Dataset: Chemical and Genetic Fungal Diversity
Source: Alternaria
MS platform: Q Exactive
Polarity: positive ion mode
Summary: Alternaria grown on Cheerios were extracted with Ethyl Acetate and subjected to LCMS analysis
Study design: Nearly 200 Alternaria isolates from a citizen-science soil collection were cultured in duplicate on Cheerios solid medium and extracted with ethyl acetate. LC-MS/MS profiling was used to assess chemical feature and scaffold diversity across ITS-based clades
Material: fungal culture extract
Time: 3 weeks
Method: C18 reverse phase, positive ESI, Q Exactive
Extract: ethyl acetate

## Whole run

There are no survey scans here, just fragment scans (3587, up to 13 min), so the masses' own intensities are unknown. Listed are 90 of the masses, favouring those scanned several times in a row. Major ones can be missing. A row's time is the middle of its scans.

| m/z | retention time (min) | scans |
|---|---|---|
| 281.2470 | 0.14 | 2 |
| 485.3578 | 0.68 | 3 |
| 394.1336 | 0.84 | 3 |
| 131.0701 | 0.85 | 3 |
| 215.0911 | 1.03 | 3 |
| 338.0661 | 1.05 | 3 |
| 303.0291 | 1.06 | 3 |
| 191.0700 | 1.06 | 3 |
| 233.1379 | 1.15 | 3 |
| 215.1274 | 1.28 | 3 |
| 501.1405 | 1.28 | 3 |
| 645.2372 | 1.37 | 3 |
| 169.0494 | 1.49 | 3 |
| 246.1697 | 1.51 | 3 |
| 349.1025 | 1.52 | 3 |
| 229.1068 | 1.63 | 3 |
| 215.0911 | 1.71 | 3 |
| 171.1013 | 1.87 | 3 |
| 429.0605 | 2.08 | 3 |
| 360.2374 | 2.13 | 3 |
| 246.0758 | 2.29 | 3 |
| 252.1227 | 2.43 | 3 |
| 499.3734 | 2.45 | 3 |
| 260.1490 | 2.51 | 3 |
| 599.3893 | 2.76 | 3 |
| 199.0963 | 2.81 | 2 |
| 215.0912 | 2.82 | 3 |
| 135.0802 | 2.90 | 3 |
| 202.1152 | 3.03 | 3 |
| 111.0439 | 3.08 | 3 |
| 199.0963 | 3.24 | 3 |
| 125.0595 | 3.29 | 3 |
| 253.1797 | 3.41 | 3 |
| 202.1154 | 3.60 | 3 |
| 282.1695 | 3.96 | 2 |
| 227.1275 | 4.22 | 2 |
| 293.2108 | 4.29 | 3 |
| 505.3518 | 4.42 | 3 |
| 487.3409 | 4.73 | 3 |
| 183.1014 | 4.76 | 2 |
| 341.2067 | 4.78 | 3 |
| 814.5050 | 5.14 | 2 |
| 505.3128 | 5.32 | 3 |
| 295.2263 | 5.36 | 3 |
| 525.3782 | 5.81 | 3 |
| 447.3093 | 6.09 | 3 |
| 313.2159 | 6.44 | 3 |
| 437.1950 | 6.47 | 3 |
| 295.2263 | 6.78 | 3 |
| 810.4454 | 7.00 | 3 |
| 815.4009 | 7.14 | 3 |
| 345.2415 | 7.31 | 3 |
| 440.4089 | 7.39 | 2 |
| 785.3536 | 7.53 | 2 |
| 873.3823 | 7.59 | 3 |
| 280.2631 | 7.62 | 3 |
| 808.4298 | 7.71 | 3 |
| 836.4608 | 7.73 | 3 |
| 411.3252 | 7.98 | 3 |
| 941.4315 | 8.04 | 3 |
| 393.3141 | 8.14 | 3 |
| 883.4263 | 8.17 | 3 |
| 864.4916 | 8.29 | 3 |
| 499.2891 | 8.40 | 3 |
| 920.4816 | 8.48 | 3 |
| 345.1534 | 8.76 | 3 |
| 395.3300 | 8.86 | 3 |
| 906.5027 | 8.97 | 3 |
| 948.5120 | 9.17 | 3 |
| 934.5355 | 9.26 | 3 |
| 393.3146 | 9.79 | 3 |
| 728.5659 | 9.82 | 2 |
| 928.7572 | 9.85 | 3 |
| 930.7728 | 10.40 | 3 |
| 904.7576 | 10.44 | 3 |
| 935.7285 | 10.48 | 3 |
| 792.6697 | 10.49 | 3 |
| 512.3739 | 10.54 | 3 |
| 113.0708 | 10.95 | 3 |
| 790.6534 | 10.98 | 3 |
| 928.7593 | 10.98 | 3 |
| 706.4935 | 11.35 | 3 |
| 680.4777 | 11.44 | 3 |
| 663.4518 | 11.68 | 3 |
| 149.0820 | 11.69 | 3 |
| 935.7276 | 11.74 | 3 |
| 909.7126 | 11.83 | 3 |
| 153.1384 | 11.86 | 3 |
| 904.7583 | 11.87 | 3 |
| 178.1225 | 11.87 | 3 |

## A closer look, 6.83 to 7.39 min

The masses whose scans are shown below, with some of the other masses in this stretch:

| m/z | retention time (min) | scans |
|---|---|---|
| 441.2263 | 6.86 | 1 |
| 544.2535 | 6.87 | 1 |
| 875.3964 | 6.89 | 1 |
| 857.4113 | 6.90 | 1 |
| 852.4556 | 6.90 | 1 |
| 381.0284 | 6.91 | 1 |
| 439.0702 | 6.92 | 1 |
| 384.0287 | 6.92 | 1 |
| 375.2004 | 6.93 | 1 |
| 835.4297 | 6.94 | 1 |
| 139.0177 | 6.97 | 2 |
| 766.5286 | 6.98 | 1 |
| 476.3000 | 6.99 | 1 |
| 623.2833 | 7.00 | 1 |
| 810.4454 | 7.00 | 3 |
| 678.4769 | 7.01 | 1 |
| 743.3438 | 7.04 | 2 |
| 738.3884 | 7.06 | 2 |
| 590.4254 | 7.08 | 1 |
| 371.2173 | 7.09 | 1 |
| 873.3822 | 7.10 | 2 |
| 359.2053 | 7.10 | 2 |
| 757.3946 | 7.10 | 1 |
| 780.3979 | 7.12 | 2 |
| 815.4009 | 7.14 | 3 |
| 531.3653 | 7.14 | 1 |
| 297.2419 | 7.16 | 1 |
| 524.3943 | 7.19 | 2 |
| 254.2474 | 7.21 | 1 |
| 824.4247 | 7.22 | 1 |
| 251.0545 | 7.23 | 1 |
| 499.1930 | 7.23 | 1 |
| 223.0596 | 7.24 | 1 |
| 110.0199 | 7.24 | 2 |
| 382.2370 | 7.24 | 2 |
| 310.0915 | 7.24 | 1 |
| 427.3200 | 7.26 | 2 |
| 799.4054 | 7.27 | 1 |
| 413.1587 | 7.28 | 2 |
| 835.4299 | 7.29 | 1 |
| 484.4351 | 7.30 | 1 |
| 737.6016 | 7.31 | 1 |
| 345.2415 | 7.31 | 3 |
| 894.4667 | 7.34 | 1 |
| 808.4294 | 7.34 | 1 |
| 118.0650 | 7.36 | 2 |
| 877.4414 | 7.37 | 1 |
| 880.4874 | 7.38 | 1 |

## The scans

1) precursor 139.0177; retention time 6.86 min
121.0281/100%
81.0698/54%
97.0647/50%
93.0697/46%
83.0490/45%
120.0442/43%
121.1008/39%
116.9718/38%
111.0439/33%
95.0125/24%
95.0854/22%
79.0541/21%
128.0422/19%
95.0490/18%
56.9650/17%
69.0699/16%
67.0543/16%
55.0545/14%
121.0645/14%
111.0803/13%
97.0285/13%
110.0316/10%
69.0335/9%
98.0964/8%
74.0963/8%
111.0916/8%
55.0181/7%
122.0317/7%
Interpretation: Reads as calcium adduct ion (CaC4H7N2O+). A better scan would help confirm this.

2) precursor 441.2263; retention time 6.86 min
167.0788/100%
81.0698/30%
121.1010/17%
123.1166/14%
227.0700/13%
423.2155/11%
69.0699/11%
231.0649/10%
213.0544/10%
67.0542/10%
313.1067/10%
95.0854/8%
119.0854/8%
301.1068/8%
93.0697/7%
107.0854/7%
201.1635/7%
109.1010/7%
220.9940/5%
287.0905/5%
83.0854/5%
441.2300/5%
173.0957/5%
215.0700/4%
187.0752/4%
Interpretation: Tentative composition C26H33O6+. This ion alone may not settle the call.
Annotated peaks: m/z 441.2300 C26H33O6+ (precursor); m/z 423.2155 C26H31O5+ (H2O lost); m/z 313.1067 C18H17O5+ (C8H16O lost); m/z 301.1068 C17H17O5+ (C9H16O lost); m/z 287.0905 C16H15O5+ (C10H18O lost); m/z 231.0649 C13H11O4+; m/z 227.0700 C14H11O3+; m/z 215.0700 C13H11O3+; m/z 213.0544 C13H9O3+; m/z 201.1635 C15H21+; m/z 187.0752 C12H11O2+; m/z 173.0957 C12H13O+; m/z 123.1166 C9H15+; m/z 119.0854 C9H11+; m/z 109.1010 C8H13+; m/z 107.0854 C8H11+; m/z 95.0854 C7H11+; m/z 93.0697 C7H9+; m/z 83.0854 C6H11+; m/z 81.0698 C6H9+; m/z 69.0699 C5H9+; m/z 67.0542 C5H7+

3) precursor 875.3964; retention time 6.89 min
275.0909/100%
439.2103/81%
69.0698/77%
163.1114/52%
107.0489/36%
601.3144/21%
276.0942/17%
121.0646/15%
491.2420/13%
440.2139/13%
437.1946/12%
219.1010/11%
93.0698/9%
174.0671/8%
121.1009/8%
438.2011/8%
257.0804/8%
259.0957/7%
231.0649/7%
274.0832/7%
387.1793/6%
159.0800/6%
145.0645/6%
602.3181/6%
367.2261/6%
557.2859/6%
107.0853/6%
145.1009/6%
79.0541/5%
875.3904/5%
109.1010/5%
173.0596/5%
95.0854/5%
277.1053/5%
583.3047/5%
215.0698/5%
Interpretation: Small ions: 163.1114 C11H15O+, 145.1009 C11H13+, 121.0646 C8H9O+, 107.0853 C8H11+, 107.0489 C7H7O+, 93.0698 C7H9+, 79.0541 C6H7+, 69.0698 C5H9+. Formula: undetermined. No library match.

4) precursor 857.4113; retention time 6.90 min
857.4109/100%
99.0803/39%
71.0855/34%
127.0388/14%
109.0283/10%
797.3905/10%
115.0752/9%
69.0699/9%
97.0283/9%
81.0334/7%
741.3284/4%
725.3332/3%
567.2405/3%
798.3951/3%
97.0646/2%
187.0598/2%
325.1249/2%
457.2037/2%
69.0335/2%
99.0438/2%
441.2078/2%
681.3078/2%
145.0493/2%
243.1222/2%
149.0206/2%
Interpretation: Tentative composition C40H66NaO18+. This ion alone may not settle the call.
Annotated peaks: m/z 857.4109 C40H66NaO18+ (precursor); m/z 797.3905 C38H62NaO16+ (C2H4O2 lost); m/z 741.3284 C34H54NaO16+ (C6H12O2 lost); m/z 725.3332 C34H54NaO15+ (C6H12O3 lost); m/z 681.3078 C32H50NaO14+ (C8H16O4 lost); m/z 567.2405 C26H40NaO12+; m/z 457.2037 C20H34NaO10+; m/z 441.2078 C20H34NaO9+; m/z 325.1249 C14H22NaO7+; m/z 243.1222 C12H19O5+; m/z 187.0598 C8H11O5+; m/z 149.0206 C6H6NaO3+; m/z 145.0493 C6H9O4+; m/z 127.0388 C6H7O3+; m/z 115.0752 C6H11O2+; m/z 109.0283 C6H5O2+; m/z 99.0803 C6H11O+; m/z 99.0438 C5H7O2+; m/z 97.0646 C6H9O+; m/z 97.0283 C5H5O2+; m/z 81.0334 C5H5O+; m/z 71.0855 C5H11+; m/z 69.0699 C5H9+; m/z 69.0335 C4H5O+

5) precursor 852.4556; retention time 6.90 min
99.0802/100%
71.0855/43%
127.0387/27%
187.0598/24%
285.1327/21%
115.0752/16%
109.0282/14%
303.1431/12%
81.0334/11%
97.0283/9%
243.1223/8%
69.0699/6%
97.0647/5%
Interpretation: Small ions: 127.0387 C6H7O3+, 115.0752 C6H11O2+, 109.0282 C6H5O2+, 99.0802 C6H11O+, 97.0283 C5H5O2+, 81.0334 C5H5O+, 71.0855 C5H11+, 69.0699 C5H9+. Formula: undetermined. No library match.

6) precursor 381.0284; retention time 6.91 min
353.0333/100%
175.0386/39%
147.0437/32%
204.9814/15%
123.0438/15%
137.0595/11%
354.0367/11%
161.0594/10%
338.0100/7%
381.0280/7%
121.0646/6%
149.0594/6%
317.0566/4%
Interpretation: Tentative composition C18H15Cl2O5+.
Annotated peaks: m/z 381.0280 C18H15Cl2O5+ (precursor); m/z 353.0333 C17H15Cl2O4+ (CO lost); m/z 317.0566 C17H14ClO4+ (CHClO lost); m/z 204.9814 C8H7Cl2O2+ (C10H8O3 lost); m/z 175.0386 C10H7O3+; m/z 161.0594 C10H9O2+; m/z 149.0594 C9H9O2+; m/z 147.0437 C9H7O2+; m/z 137.0595 C8H9O2+; m/z 123.0438 C7H7O2+; m/z 121.0646 C8H9O+

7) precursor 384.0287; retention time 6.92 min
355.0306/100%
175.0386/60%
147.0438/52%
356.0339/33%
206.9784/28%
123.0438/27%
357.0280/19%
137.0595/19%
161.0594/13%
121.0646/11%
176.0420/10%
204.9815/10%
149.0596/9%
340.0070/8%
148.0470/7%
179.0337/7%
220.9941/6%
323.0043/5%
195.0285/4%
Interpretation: Reads as calcium adduct ion (CaC13H16N2O7S+).

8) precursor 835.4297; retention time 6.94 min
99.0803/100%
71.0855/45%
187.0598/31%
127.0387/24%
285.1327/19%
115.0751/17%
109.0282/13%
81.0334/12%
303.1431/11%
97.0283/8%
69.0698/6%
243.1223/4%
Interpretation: Tentative composition C40H67O18+.
Annotated peaks: m/z 303.1431 C14H23O7+; m/z 285.1327 C14H21O6+; m/z 243.1223 C12H19O5+; m/z 187.0598 C8H11O5+; m/z 127.0387 C6H7O3+; m/z 115.0751 C6H11O2+; m/z 109.0282 C6H5O2+; m/z 99.0803 C6H11O+; m/z 97.0283 C5H5O2+; m/z 81.0334 C5H5O+; m/z 71.0855 C5H11+; m/z 69.0698 C5H9+

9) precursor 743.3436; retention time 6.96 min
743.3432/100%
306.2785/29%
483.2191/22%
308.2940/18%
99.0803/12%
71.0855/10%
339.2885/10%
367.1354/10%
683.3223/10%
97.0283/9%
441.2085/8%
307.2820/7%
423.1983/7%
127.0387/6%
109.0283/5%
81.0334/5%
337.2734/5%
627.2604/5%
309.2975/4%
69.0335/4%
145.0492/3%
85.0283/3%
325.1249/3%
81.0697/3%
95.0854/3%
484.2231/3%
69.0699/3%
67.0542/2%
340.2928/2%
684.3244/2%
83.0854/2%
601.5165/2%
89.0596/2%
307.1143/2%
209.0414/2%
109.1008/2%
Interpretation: C34H56NaO16+; most likely C34H56O16 as [M+Na]+. No structure assigned.
Annotated peaks: m/z 743.3432 C34H56NaO16+ (precursor); m/z 683.3223 C32H52NaO14+ (C2H4O2 lost); m/z 627.2604 C28H44NaO14+ (C6H12O2 lost); m/z 483.2191 C22H36NaO10+; m/z 441.2085 C20H34NaO9+; m/z 423.1983 C20H32NaO8+; m/z 367.1354 C16H24NaO8+; m/z 339.2885 C21H39O3+; m/z 337.2734 C21H37O3+; m/z 325.1249 C14H22NaO7+; m/z 307.1143 C14H20NaO6+; m/z 209.0414 C8H10NaO5+; m/z 145.0492 C6H9O4+; m/z 127.0387 C6H7O3+; m/z 109.1008 C8H13+; m/z 109.0283 C6H5O2+; m/z 99.0803 C6H11O+; m/z 97.0283 C5H5O2+; m/z 95.0854 C7H11+; m/z 89.0596 C4H9O2+; m/z 85.0283 C4H5O2+; m/z 83.0854 C6H11+; m/z 81.0697 C6H9+; m/z 81.0334 C5H5O+; m/z 71.0855 C5H11+; m/z 69.0699 C5H9+; m/z 69.0335 C4H5O+; m/z 67.0542 C5H7+

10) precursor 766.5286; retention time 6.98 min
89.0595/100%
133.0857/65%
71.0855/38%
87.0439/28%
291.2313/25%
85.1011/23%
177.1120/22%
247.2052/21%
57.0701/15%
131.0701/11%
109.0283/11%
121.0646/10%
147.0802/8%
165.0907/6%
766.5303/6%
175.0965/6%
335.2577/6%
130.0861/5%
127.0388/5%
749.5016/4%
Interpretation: Tentatively CCCCCCCCCc1ccc(OCCOCCOCCOCCOCCOCCOCCOCCOCCOCCOCCOCCO)cc1 or a related isomer (C39H72O13, [M+NH4]+).
Structure candidates for C39H72O13 [M+NH4]+, most likely first: 34% CCCCCCCCCc1ccc(OCCOCCOCCOCCOCCOCCOCCOCCOCCOCCOCCOCCO)cc1; 10% CCCCCCC(C)(C)c1ccc(OCCOCCOCCOCCOCCOCCOCCOCCOCCOCCOCCOCCO)cc1; 6% CCC(C)CCC(CC)c1ccc(OCCOCCOCCOCCOCCOCCOCCOCCOCCOCCOCCOCCO)cc1; 3% CCCCC(CCCC)c1ccc(OCCOCCOCCOCCOCCOCCOCCOCCOCCOCCOCCOCCO)cc1; 47% something else
Annotated peaks: m/z 766.5303 C39H76NO13+ (precursor); m/z 749.5016 C39H73O13+ (NH3 lost); m/z 335.2577 C21H35O3+; m/z 291.2313 C19H31O2+; m/z 247.2052 C17H27O+; m/z 177.1120 C8H17O4+; m/z 175.0965 C8H15O4+; m/z 165.0907 C10H13O2+; m/z 147.0802 C10H11O+; m/z 133.0857 C6H13O3+; m/z 131.0701 C6H11O3+; m/z 127.0388 C6H7O3+; m/z 121.0646 C8H9O+; m/z 109.0283 C6H5O2+; m/z 89.0595 C4H9O2+; m/z 87.0439 C4H7O2+; m/z 85.1011 C6H13+; m/z 71.0855 C5H11+; m/z 57.0701 C4H9+

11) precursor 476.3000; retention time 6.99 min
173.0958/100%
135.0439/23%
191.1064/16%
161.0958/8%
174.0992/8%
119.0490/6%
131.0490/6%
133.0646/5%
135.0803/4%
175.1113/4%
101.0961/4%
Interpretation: C27H42NO6+; most likely C27H38O6 as [M+NH4]+. No structure assigned.
Annotated peaks: m/z 191.1064 C12H15O2+; m/z 175.1113 C12H15O+; m/z 173.0958 C12H13O+; m/z 161.0958 C11H13O+; m/z 135.0803 C9H11O+; m/z 135.0439 C8H7O2+; m/z 133.0646 C9H9O+; m/z 131.0490 C9H7O+; m/z 119.0490 C8H7O+; m/z 101.0961 C6H13O+

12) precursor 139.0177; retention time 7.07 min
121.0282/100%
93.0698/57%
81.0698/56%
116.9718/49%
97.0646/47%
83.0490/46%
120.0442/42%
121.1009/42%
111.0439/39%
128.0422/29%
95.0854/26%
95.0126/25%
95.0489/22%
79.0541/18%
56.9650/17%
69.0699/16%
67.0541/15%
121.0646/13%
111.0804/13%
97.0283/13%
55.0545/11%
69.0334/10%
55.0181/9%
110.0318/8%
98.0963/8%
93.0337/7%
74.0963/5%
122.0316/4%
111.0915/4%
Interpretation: Small ions: 55.0545 C4H7+. Formula: undetermined. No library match.

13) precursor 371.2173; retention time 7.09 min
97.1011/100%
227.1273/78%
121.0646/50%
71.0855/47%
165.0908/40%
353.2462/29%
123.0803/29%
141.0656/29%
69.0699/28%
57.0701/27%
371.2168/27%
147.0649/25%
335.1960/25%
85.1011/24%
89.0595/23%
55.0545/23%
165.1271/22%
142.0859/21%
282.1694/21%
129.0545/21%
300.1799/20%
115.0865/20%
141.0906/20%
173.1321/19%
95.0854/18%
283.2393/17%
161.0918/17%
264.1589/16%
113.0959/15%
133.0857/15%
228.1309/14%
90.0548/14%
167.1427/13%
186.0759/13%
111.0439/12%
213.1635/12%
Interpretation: Tentative composition C21H32NaO4+. A better scan would help confirm this.
Annotated peaks: m/z 371.2168 C21H32NaO4+ (precursor); m/z 227.1273 C12H19O4+ (C9H13Na lost); m/z 213.1635 C16H21+ (C5H11NaO4 lost); m/z 173.1321 C13H17+ (C8H15NaO4 lost); m/z 167.1427 C11H19O+; m/z 165.1271 C11H17O+; m/z 165.0908 C10H13O2+; m/z 147.0649 C6H11O4+; m/z 141.0906 C8H13O2+; m/z 129.0545 C6H9O3+; m/z 123.0803 C8H11O+; m/z 121.0646 C8H9O+; m/z 113.0959 C7H13O+; m/z 111.0439 C6H7O2+; m/z 97.1011 C7H13+; m/z 95.0854 C7H11+; m/z 85.1011 C6H13+; m/z 71.0855 C5H11+; m/z 69.0699 C5H9+; m/z 57.0701 C4H9+; m/z 55.0545 C4H7+

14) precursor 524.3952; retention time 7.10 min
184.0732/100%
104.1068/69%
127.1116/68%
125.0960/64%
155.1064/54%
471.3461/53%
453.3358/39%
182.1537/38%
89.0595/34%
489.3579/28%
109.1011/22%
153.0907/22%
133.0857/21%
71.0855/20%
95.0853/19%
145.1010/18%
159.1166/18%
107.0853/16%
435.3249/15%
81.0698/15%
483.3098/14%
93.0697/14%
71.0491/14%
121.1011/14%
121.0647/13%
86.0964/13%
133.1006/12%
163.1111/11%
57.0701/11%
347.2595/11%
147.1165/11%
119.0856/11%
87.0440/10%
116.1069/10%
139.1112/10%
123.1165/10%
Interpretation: Precursor loses H2O + NH3 to 489.3579. Small ions: 163.1111 C11H15O+, 159.1166 C12H15+, 155.1064 C9H15O2+, 153.0907 C9H13O2+, 147.1165 C11H15+, 145.1010 C11H13+, 139.1112 C9H15O+, 133.1006 C10H13+, 133.0857 C6H13O3+, 127.1116 C8H15O+, 125.0960 C8H13O+, 123.1165 C9H15+, 121.0647 C8H9O+, 119.0856 C9H11+, 116.1069 C6H14NO+, 109.1011 C8H13+, 107.0853 C8H11+, 104.1068 C5H14NO+, 95.0853 C7H11+, 93.0697 C7H9+, 89.0595 C4H9O2+, 87.0440 C4H7O2+, 86.0964 C5H12N+, 81.0698 C6H9+, 71.0855 C5H11+, 71.0491 C4H7O+, 57.0701 C4H9+. Often a marker: 133.0857 (polyethylene glycol unit), 104.1068 (choline), 89.0595 (polyethylene glycol unit); isomers are possible. Formula: undetermined. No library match.

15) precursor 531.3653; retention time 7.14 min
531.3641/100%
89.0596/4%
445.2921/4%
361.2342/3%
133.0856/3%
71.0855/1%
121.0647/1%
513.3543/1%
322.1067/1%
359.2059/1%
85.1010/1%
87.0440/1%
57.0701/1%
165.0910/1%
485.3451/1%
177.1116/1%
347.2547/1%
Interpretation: Tentative composition C30H52NaO6+.
Annotated peaks: m/z 531.3641 C30H52NaO6+ (precursor); m/z 513.3543 C30H50NaO5+ (H2O lost); m/z 445.2921 C25H42NaO5+ (C5H10O lost); m/z 361.2342 C20H34NaO4+ (C10H18O2 lost); m/z 347.2547 C20H36NaO3+ (C10H16O3 lost); m/z 165.0910 C10H13O2+; m/z 121.0647 C8H9O+; m/z 87.0440 C4H7O2+; m/z 85.1010 C6H13+; m/z 71.0855 C5H11+; m/z 57.0701 C4H9+

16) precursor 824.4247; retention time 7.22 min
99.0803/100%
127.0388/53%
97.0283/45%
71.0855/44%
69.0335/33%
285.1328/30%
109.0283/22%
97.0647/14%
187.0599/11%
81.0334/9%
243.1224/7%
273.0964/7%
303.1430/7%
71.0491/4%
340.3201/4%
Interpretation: Tentative composition C38H66NO18+.
Annotated peaks: m/z 340.3201 C21H42NO2+; m/z 303.1430 C14H23O7+; m/z 285.1328 C14H21O6+; m/z 273.0964 C12H17O7+; m/z 243.1224 C12H19O5+; m/z 187.0599 C8H11O5+; m/z 127.0388 C6H7O3+; m/z 109.0283 C6H5O2+; m/z 99.0803 C6H11O+; m/z 97.0647 C6H9O+; m/z 97.0283 C5H5O2+; m/z 81.0334 C5H5O+; m/z 71.0855 C5H11+; m/z 71.0491 C4H7O+; m/z 69.0335 C4H5O+

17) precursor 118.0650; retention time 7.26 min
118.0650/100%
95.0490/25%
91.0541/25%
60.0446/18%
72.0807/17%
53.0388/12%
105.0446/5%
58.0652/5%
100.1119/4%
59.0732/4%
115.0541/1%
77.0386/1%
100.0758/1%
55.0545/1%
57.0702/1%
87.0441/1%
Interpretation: Tentative composition C8H8N+.

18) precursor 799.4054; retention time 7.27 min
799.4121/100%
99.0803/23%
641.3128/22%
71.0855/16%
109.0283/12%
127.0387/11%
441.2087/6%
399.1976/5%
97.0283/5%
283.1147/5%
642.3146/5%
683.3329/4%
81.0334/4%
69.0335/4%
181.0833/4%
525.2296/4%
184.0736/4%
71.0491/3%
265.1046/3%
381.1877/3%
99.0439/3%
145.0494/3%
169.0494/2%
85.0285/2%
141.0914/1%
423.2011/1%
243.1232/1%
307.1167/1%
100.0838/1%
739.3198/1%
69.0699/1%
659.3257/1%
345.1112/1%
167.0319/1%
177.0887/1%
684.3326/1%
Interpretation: Tentative composition C38H64NaO16+.
Annotated peaks: m/z 799.4121 C38H64NaO16+ (precursor); m/z 641.3128 C30H50NaO13+ (C8H14O3 lost); m/z 525.2296 C24H38NaO11+; m/z 441.2087 C20H34NaO9+; m/z 423.2011 C22H31O8+; m/z 399.1976 C18H32NaO8+; m/z 381.1877 C18H30NaO7+; m/z 345.1112 C22H17O4+; m/z 307.1167 C16H19O6+; m/z 283.1147 C12H20NaO6+; m/z 265.1046 C12H18NaO5+; m/z 243.1232 C12H19O5+; m/z 181.0833 C8H14NaO3+; m/z 177.0887 C9H14NaO2+; m/z 169.0494 C8H9O4+; m/z 167.0319 C6H8NaO4+; m/z 145.0494 C6H9O4+; m/z 141.0914 C8H13O2+; m/z 127.0387 C6H7O3+; m/z 109.0283 C6H5O2+; m/z 99.0803 C6H11O+; m/z 99.0439 C5H7O2+; m/z 97.0283 C5H5O2+; m/z 85.0285 C4H5O2+; m/z 81.0334 C5H5O+; m/z 71.0855 C5H11+; m/z 71.0491 C4H7O+; m/z 69.0699 C5H9+; m/z 69.0335 C4H5O+

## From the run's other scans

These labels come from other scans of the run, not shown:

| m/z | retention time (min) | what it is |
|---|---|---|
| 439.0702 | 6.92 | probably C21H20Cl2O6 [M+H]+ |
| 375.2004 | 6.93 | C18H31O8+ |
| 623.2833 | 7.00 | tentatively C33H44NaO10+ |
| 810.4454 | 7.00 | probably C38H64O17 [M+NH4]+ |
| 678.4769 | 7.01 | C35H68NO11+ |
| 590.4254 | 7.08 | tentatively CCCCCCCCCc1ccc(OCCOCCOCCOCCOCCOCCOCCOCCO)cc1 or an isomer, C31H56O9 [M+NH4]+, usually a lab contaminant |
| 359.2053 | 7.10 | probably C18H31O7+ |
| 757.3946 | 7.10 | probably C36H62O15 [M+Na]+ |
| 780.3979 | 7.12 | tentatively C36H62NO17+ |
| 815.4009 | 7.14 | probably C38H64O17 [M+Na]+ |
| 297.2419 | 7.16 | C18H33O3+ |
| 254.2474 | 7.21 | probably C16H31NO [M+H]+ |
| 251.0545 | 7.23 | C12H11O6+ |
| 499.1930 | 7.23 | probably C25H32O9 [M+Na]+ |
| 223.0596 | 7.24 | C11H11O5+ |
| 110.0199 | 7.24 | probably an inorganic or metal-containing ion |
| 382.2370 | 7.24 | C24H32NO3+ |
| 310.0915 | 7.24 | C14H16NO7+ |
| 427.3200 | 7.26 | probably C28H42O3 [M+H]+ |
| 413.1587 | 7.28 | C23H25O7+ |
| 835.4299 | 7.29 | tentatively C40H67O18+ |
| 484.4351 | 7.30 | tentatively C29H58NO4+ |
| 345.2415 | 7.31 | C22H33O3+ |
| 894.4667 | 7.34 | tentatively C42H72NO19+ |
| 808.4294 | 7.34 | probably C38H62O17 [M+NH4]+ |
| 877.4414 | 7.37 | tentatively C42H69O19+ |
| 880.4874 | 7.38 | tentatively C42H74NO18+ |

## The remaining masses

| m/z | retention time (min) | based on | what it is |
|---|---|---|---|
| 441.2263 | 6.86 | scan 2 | tentatively C26H33O6+ |
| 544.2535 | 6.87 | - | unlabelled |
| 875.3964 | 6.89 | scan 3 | unlabelled |
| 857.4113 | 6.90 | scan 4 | tentatively C40H66NaO18+ |
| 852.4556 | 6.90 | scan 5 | unlabelled |
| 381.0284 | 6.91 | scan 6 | tentatively C18H15Cl2O5+ |
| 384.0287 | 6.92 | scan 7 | probably a calcium adduct ion |
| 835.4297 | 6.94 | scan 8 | tentatively C40H67O18+ |
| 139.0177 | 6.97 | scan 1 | probably a calcium adduct ion |
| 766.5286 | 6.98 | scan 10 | tentatively CCCCCCCCCc1ccc(OCCOCCOCCOCCOCCOCCOCCOCCOCCOCCOCCOCCO)cc1 or an isomer, C39H72O13 [M+NH4]+, usually a lab contaminant |
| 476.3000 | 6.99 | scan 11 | probably C27H38O6 [M+NH4]+ |
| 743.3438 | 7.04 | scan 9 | probably C34H56O16 [M+Na]+ |
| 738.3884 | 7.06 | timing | probably [M+NH4]+ of the molecule that gives 743.3438 (C34H56O16) |
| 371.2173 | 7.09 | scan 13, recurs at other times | tentatively C21H32NaO4+ (perhaps background, or a peak's tail) |
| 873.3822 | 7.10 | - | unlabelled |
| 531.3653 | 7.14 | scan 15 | tentatively C30H52NaO6+ |
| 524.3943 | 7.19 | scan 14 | unlabelled |
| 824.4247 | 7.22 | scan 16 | tentatively C38H66NO18+ |
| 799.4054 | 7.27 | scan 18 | tentatively C38H64NaO16+ |
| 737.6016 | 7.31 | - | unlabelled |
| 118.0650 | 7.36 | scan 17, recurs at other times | tentatively C8H8N+ (perhaps background, or a peak's tail) |

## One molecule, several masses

- At 7.04 min, 2 masses probably come from one molecule, C34H56O16: 743.3438 [M+Na]+ and 738.3884 [M+NH4]+.